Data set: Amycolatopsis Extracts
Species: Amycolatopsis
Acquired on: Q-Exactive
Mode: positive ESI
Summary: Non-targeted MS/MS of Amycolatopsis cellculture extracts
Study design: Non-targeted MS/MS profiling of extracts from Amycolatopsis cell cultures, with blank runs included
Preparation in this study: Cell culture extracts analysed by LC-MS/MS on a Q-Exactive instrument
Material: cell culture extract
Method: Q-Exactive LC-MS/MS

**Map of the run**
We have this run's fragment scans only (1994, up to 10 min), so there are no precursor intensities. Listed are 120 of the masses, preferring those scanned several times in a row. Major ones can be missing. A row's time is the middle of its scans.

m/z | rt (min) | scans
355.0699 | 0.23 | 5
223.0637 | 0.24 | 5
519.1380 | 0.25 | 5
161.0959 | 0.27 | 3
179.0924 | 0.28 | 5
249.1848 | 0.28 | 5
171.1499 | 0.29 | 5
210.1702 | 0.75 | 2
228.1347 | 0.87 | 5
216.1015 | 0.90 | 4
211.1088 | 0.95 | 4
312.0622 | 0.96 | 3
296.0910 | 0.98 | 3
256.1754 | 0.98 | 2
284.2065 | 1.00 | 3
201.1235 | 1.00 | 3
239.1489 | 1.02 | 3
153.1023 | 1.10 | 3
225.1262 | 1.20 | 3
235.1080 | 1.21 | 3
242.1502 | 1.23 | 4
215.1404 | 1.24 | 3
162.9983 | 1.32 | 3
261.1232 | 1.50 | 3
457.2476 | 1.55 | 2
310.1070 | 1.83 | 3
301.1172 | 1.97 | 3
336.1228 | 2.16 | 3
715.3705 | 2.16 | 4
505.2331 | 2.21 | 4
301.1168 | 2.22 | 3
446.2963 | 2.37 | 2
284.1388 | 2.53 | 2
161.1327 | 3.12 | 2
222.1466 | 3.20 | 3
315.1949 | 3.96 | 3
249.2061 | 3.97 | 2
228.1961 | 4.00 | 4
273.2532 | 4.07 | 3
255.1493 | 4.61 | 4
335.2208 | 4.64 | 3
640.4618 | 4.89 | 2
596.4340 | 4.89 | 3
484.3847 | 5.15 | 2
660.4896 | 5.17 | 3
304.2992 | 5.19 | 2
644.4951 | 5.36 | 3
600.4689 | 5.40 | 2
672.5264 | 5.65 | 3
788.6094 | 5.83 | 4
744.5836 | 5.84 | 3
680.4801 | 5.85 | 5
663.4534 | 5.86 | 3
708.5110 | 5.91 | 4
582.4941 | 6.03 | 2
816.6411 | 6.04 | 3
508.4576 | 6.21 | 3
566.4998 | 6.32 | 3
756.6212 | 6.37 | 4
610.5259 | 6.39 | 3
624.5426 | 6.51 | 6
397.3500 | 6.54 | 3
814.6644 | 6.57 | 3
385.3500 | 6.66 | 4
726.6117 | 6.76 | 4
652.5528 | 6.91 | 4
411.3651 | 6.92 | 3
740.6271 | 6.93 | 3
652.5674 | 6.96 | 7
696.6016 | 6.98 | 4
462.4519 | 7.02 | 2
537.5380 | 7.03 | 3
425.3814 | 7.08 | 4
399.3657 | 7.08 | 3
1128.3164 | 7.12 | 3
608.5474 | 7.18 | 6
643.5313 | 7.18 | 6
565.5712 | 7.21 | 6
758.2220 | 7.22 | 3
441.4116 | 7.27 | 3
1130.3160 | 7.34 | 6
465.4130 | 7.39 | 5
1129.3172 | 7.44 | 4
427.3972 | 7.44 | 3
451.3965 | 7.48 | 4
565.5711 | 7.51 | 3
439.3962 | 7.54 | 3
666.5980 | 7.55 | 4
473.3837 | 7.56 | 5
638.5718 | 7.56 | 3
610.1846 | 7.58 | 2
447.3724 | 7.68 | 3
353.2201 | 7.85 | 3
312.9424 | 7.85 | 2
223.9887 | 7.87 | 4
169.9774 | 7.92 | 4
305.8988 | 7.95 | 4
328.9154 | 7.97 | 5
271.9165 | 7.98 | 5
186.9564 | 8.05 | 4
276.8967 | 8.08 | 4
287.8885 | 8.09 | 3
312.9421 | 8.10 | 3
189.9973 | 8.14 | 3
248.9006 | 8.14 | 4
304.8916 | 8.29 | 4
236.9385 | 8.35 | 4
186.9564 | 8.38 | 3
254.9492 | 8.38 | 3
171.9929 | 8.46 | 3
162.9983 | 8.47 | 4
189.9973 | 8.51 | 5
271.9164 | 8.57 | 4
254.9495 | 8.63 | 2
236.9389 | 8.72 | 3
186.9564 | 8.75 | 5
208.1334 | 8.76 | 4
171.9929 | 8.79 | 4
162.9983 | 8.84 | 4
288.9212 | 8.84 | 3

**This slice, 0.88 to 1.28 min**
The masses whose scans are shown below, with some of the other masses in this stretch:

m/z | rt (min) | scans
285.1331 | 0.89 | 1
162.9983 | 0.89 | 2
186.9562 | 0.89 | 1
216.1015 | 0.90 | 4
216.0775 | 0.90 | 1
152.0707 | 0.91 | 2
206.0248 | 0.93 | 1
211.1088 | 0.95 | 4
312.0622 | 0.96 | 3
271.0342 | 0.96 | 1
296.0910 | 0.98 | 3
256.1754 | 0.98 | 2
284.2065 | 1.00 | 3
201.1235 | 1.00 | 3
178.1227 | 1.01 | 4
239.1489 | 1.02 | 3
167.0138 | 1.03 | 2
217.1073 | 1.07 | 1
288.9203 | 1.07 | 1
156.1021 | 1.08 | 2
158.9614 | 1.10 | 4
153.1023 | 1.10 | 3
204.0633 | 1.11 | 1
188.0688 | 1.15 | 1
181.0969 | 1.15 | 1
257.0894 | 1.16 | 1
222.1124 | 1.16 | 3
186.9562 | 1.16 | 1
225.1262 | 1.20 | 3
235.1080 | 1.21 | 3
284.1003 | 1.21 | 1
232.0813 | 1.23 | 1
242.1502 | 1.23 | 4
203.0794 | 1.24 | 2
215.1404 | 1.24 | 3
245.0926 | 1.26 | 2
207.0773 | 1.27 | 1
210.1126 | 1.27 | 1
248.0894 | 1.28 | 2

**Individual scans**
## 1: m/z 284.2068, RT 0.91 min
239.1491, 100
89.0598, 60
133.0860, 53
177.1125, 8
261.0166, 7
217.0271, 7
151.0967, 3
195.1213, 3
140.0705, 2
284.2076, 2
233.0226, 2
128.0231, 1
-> [M+NH4]+ of C12H26O6; best candidate, uncertain: 3,6,9,12,15-Pentaoxaheptadecan-1-ol, CCOCCOCCOCCOCCOCCO. Estimated probability 0.54.
Ranked candidates for C12H26O6 [M+NH4]+:
3,6,9,12,15-Pentaoxaheptadecan-1-ol, CCOCCOCCOCCOCCOCCO: 0.54
other: 0.46
Peak formulas, by exact mass:
89.0598 C4H9O2+
133.0860 C6H13O3+
239.1491 C10H23O6+
284.2076 C12H30NO6+ (precursor)

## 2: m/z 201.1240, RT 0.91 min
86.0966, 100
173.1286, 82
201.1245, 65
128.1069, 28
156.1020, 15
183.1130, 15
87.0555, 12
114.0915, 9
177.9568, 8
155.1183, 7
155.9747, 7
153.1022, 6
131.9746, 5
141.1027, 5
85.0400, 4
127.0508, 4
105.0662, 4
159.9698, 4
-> Ion C9H17N2O3+, likely [M+H]+ of C9H16N2O3; structure open. Estimated probability 0.95.
Peak formulas, by exact mass:
85.0400 C3H5N2O+
86.0966 C5H12N+
87.0555 C3H7N2O+
114.0915 C6H12NO+
128.1069 C7H14NO+
141.1027 C7H13N2O+
153.1022 C8H13N2O+
155.1183 C8H15N2O+
156.1020 C8H14NO2+
173.1286 C8H17N2O2+
183.1130 C9H15N2O2+
201.1245 C9H17N2O3+ (precursor)

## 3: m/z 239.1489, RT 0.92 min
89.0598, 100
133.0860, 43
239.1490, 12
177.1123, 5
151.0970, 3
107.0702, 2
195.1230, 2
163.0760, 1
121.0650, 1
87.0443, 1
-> Composition C10H23O6+; not identified further. Estimated probability 1.00. Likely class: Organooxygen compounds. May be an in-source fragment.
Peak formulas, by exact mass:
89.0598 C4H9O2+
133.0860 C6H13O3+
177.1123 C8H17O4+
239.1490 C10H23O6+ (precursor)

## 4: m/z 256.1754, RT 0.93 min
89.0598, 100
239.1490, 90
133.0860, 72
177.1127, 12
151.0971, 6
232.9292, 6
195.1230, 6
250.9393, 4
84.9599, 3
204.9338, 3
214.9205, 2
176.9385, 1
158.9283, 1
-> Best structure, with high confidence: pentaethylene glycol, OCCOCCOCCOCCOCCO (C10H22O6, [M+NH4]+). Estimated probability 0.91.
Ranked candidates for C10H22O6 [M+NH4]+:
pentaethylene glycol, OCCOCCOCCOCCOCCO: 0.91
other: 0.09
Peak formulas, by exact mass:
89.0598 C4H9O2+
133.0860 C6H13O3+
151.0971 C6H15O4+
177.1127 C8H17O4+
195.1230 C8H19O5+
239.1490 C10H23O6+

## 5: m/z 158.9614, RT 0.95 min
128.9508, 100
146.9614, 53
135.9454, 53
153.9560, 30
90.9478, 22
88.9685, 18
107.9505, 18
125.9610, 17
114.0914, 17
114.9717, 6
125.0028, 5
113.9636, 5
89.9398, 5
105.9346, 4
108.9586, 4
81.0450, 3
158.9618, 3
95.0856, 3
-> Reads as salt cluster ion. Estimated probability 0.80.

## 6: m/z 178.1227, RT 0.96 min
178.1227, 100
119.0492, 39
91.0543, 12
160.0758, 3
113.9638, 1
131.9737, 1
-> Composition C11H16NO+; not identified further. Estimated probability 1.00.
Ranked candidates for C11H16NO [M]+:
trimethyl(phenacyl)azanium, C[N+](C)(C)CC(=O)c1ccccc1: 0.14
(2-formylphenyl)methyl-trimethylazanium, C[N+](C)(C)Cc1ccccc1C=O: 0.09
trimethyl-(4-methylbenzoyl)azanium, Cc1ccc(C(=O)[N+](C)(C)C)cc1: 0.07
[(E)-2-(4-hydroxyphenyl)ethenyl]-trimethylazanium, C[N+](C)(C)C=Cc1ccc(O)cc1: 0.06
other: 0.64
Peak formulas, by exact mass:
91.0543 C7H7+
119.0492 C8H7O+
178.1227 C11H16NO+ (precursor)

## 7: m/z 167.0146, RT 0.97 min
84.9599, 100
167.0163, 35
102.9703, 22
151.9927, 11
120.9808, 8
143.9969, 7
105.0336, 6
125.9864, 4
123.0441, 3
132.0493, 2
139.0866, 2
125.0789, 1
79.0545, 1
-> Reads as inorganic or metal-containing ion. Estimated probability 0.80.

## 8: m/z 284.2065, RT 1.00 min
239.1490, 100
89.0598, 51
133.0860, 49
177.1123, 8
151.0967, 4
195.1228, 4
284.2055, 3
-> [M+NH4]+ of C12H26O6; best candidate, uncertain: 3,6,9,12,15-Pentaoxaheptadecan-1-ol, CCOCCOCCOCCOCCOCCO. Estimated probability 0.55.
Ranked candidates for C12H26O6 [M+NH4]+:
3,6,9,12,15-Pentaoxaheptadecan-1-ol, CCOCCOCCOCCOCCOCCO: 0.55
other: 0.45
Peak formulas, by exact mass:
89.0598 C4H9O2+
133.0860 C6H13O3+
151.0967 C6H15O4+
239.1490 C10H23O6+
284.2055 C12H30NO6+ (precursor)

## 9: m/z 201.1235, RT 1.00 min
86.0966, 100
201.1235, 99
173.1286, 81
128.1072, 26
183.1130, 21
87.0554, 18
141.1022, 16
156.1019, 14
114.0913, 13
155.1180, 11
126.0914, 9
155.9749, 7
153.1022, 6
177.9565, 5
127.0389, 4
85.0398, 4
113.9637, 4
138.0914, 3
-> Ion C9H17N2O3+, likely [M+H]+ of C9H16N2O3; structure open. Estimated probability 0.95. Likely class: Carboxylic acids and derivatives.
Peak formulas, by exact mass:
86.0966 C5H12N+
87.0554 C3H7N2O+
114.0913 C6H12NO+
126.0914 C7H12NO+
127.0389 C6H7O3+
128.1072 C7H14NO+
141.1022 C7H13N2O+
153.1022 C8H13N2O+
155.1180 C8H15N2O+
156.1019 C8H14NO2+
173.1286 C8H17N2O2+
183.1130 C9H15N2O2+
201.1235 C9H17N2O3+ (precursor)

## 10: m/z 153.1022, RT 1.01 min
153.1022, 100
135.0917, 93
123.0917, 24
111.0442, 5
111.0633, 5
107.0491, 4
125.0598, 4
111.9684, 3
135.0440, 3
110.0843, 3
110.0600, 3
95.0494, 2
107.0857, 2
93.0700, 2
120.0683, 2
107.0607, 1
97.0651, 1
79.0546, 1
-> Composition C8H13N2O+; not identified further. Estimated probability 0.98.
Ranked candidates for C8H12N2O [M+H]+:
2-(3,6-dimethylpyrazin-2-yl)ethanol, Cc1cnc(C)c(CCO)n1: 0.08
Cc1cnc(CCO)c(C)n1 (in silico): 0.04
other: 0.88
Peak formulas, by exact mass:
107.0491 C7H7O+
123.0917 C7H11N2+
135.0917 C8H11N2+
153.1022 C8H13N2O+ (precursor)

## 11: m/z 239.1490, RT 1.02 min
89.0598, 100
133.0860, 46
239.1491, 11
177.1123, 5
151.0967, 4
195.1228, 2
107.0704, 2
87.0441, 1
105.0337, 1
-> Comes out with scan 4, and together they fit one molecule, C10H22O6, as [M+NH4]+ there and [M+H]+ here. The ion is then C10H23O6+.
Peak formulas, by exact mass:
89.0598 C4H9O2+
133.0860 C6H13O3+
177.1123 C8H17O4+
239.1491 C10H23O6+ (precursor)

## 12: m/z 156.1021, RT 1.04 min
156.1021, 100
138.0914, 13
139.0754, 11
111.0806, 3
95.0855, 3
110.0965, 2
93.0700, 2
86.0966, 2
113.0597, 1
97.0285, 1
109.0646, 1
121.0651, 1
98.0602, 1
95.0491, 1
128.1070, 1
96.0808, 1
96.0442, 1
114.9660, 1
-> Composition C8H14NO2+; not identified further. Estimated probability 1.00.
Peak formulas, by exact mass:
86.0966 C5H12N+
93.0700 C7H9+
95.0491 C6H7O+
95.0855 C7H11+
96.0442 C5H6NO+
96.0808 C6H10N+
97.0285 C5H5O2+
98.0602 C5H8NO+
109.0646 C7H9O+
110.0965 C7H12N+
111.0806 C7H11O+
113.0597 C6H9O2+
121.0651 C8H9O+
128.1070 C7H14NO+
138.0914 C8H12NO+
139.0754 C8H11O2+
156.1021 C8H14NO2+ (precursor)

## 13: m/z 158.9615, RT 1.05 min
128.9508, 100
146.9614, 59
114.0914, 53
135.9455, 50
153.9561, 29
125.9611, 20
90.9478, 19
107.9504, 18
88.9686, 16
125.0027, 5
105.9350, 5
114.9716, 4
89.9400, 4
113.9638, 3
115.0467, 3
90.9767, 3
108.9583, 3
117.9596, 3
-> Reads as salt cluster ion. Estimated probability 0.80.

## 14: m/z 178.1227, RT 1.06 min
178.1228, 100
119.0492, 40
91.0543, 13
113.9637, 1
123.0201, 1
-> Composition C11H16NO+; not identified further. Estimated probability 1.00.
Peak formulas, by exact mass:
91.0543 C7H7+
119.0492 C8H7O+
178.1228 C11H16NO+ (precursor)

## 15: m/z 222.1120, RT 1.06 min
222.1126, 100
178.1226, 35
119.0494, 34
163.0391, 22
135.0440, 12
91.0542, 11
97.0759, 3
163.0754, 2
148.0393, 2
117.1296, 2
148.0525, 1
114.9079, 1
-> Composition C12H16NO3+; not identified further. Estimated probability 1.00.
Peak formulas, by exact mass:
91.0542 C7H7+
119.0494 C8H7O+
135.0440 C8H7O2+
148.0393 C8H6NO2+
163.0391 C9H7O3+
163.0754 C10H11O2+
178.1226 C11H16NO+
222.1126 C12H16NO3+ (precursor)

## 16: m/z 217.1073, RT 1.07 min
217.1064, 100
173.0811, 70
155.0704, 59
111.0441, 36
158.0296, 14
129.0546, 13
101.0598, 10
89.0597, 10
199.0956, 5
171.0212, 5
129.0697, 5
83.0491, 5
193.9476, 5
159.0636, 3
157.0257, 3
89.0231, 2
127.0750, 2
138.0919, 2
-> Tentatively Lactone G (AA-DEG), O=C1CCCCC(=O)OCCOCCO1 or a related isomer (C10H16O5, [M+H]+). Estimated probability 0.61.
Ranked candidates for C10H16O5 [M+H]+:
Lactone G (AA-DEG), O=C1CCCCC(=O)OCCOCCO1: 0.38
other: 0.62
Peak formulas, by exact mass:
83.0491 C5H7O+
89.0597 C4H9O2+
101.0598 C5H9O2+
111.0441 C6H7O2+
129.0546 C6H9O3+
155.0704 C8H11O3+
173.0811 C8H13O4+
199.0956 C10H15O4+
217.1064 C10H17O5+ (precursor)

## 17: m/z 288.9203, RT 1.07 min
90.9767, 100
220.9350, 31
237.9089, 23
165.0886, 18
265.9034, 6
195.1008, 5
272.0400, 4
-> Reads as inorganic or metal-containing ion. Estimated probability 0.80.

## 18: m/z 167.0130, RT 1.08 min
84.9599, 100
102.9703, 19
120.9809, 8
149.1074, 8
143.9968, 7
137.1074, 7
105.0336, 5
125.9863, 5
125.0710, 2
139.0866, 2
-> Probably not a sample metabolite as such: calcium adduct ion, CaC5H7N2O2+. Estimated probability 0.89.

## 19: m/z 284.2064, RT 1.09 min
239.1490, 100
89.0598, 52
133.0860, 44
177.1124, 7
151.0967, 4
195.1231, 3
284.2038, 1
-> [M+NH4]+ of C12H26O6; best candidate, uncertain: 3,6,9,12,15-Pentaoxaheptadecan-1-ol, CCOCCOCCOCCOCCOCCO. Estimated probability 0.55.
Ranked candidates for C12H26O6 [M+NH4]+:
3,6,9,12,15-Pentaoxaheptadecan-1-ol, CCOCCOCCOCCOCCOCCO: 0.55
other: 0.45
Peak formulas, by exact mass:
89.0598 C4H9O2+
133.0860 C6H13O3+
239.1490 C10H23O6+
284.2038 C12H30NO6+ (precursor)

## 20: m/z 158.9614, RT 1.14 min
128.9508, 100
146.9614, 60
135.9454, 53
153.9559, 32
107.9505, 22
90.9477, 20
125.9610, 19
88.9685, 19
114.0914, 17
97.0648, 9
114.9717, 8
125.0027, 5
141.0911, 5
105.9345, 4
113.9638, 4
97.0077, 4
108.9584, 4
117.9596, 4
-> Reads as salt cluster ion. Estimated probability 0.80.

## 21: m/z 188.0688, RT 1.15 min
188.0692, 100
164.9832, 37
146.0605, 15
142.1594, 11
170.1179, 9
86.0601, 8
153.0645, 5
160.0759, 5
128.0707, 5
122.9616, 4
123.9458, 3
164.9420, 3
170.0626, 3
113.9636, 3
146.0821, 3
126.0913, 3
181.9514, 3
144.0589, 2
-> By mass alone: 86.0601 C4H8NO+. No formula scored well. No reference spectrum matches.

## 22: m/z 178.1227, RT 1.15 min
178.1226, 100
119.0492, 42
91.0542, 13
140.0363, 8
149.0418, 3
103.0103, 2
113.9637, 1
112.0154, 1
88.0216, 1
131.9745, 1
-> Composition C11H16NO+; not identified further. Estimated probability 1.00.
Ranked candidates for C11H16NO [M]+:
trimethyl(phenacyl)azanium, C[N+](C)(C)CC(=O)c1ccccc1: 0.15
other: 0.85
Peak formulas, by exact mass:
91.0542 C7H7+
119.0492 C8H7O+
178.1226 C11H16NO+ (precursor)

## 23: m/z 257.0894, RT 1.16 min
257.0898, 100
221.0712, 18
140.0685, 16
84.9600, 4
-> Composition C12H14N2NaO3+; not identified further. Another ion of the same compound would help confirm this.

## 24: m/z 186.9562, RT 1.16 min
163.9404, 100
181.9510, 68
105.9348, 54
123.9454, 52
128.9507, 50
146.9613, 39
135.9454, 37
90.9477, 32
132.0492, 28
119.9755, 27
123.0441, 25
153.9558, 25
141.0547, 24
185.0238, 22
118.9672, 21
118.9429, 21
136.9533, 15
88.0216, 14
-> Reads as inorganic or metal-containing ion. Estimated probability 0.80.

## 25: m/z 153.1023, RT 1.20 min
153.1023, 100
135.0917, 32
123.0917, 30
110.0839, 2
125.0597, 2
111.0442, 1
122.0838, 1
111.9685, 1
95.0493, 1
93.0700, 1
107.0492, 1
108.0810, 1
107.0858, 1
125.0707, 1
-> Composition C8H13N2O+; not identified further. Estimated probability 0.98.
Peak formulas, by exact mass:
123.0917 C7H11N2+
135.0917 C8H11N2+
153.1023 C8H13N2O+ (precursor)

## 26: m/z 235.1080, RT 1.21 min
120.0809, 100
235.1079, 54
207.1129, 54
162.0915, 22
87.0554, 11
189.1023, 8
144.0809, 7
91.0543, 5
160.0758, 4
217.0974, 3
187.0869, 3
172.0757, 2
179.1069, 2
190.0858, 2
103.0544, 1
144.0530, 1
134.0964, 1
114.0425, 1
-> Tentatively CYCLO(-PHE-SER), O=C1NC(Cc2ccccc2)C(=O)NC1CO or a related isomer (C12H14N2O3, [M+H]+). Estimated probability 0.62.
Peak formulas, by exact mass:
87.0554 C3H7N2O+
91.0543 C7H7+
120.0809 C8H10N+
144.0809 C10H10N+
160.0758 C10H10NO+
162.0915 C10H12NO+
189.1023 C11H13N2O+
207.1129 C11H15N2O2+
235.1079 C12H15N2O3+ (precursor)

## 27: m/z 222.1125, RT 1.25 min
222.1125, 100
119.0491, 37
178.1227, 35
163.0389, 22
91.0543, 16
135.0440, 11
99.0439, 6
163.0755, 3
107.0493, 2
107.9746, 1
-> Composition C12H16NO3+; not identified further. Estimated probability 1.00.
Peak formulas, by exact mass:
91.0543 C7H7+
99.0439 C5H7O2+
107.0493 C7H7O+
119.0491 C8H7O+
135.0440 C8H7O2+
163.0389 C9H7O3+
163.0755 C10H11O2+
178.1227 C11H16NO+
222.1125 C12H16NO3+ (precursor)

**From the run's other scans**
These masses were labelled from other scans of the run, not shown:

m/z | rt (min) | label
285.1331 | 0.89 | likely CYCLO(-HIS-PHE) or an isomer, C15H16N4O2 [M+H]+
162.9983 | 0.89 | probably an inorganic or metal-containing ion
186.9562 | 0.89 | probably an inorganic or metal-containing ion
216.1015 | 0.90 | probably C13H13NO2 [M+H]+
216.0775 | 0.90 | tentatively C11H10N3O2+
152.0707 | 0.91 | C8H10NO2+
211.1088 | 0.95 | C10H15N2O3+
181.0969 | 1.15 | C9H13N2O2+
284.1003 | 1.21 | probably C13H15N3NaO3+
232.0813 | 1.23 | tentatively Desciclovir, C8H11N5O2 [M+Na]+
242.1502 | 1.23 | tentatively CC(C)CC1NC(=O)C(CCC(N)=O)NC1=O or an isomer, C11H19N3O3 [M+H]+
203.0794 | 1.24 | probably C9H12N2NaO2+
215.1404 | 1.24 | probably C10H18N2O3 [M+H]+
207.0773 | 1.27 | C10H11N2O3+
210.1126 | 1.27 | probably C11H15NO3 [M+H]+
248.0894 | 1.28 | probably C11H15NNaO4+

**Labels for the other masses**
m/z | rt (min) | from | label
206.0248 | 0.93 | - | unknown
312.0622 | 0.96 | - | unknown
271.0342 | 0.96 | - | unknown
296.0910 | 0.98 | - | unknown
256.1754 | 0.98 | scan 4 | pentaethylene glycol, C10H22O6 [M+NH4]+, usually a lab contaminant
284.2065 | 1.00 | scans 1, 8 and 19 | tentatively 3,6,9,12,15-Pentaoxaheptadecan-1-ol, C12H26O6 [M+NH4]+, usually a lab contaminant
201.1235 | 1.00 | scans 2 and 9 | probably C9H16N2O3 [M+H]+
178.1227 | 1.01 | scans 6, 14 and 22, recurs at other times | C11H16NO+ (perhaps background, or a peak's tail)
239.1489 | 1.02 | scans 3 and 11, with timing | probably [M+H]+ of the molecule that gives 256.1754 (pentaethylene glycol), usually a lab contaminant
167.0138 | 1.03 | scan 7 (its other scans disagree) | probably an inorganic or metal-containing ion
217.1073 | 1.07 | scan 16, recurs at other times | tentatively Lactone G (AA-DEG) or an isomer, C10H16O5 [M+H]+, usually a lab contaminant (perhaps background, or a peak's tail)
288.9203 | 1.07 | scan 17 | probably an inorganic or metal-containing ion
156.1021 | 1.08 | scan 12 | C8H14NO2+
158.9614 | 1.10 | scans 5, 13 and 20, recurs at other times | probably a salt cluster ion (perhaps background, or a peak's tail)
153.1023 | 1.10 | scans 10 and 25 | C8H13N2O+
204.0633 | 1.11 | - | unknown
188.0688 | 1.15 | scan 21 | unknown
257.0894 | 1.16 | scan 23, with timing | probably [M+Na]+ of the molecule that gives 235.1080 (tentatively CYCLO(-PHE-SER) or an isomer)
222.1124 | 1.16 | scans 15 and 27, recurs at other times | C12H16NO3+ (perhaps background, or a peak's tail)
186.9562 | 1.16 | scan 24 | probably an inorganic or metal-containing ion
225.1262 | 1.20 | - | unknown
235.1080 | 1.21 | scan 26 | tentatively CYCLO(-PHE-SER) or an isomer, C12H14N2O3 [M+H]+
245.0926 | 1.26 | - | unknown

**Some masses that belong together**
- At 0.98 min, 2 masses probably come from one molecule, pentaethylene glycol (C10H22O6), usually a lab contaminant: 256.1754 [M+NH4]+ and 239.1489 [M+H]+.
- At 1.21 min, 2 masses probably come from one molecule, tentatively CYCLO(-PHE-SER) or an isomer (C12H14N2O3): 235.1080 [M+H]+ and 257.0894 [M+Na]+.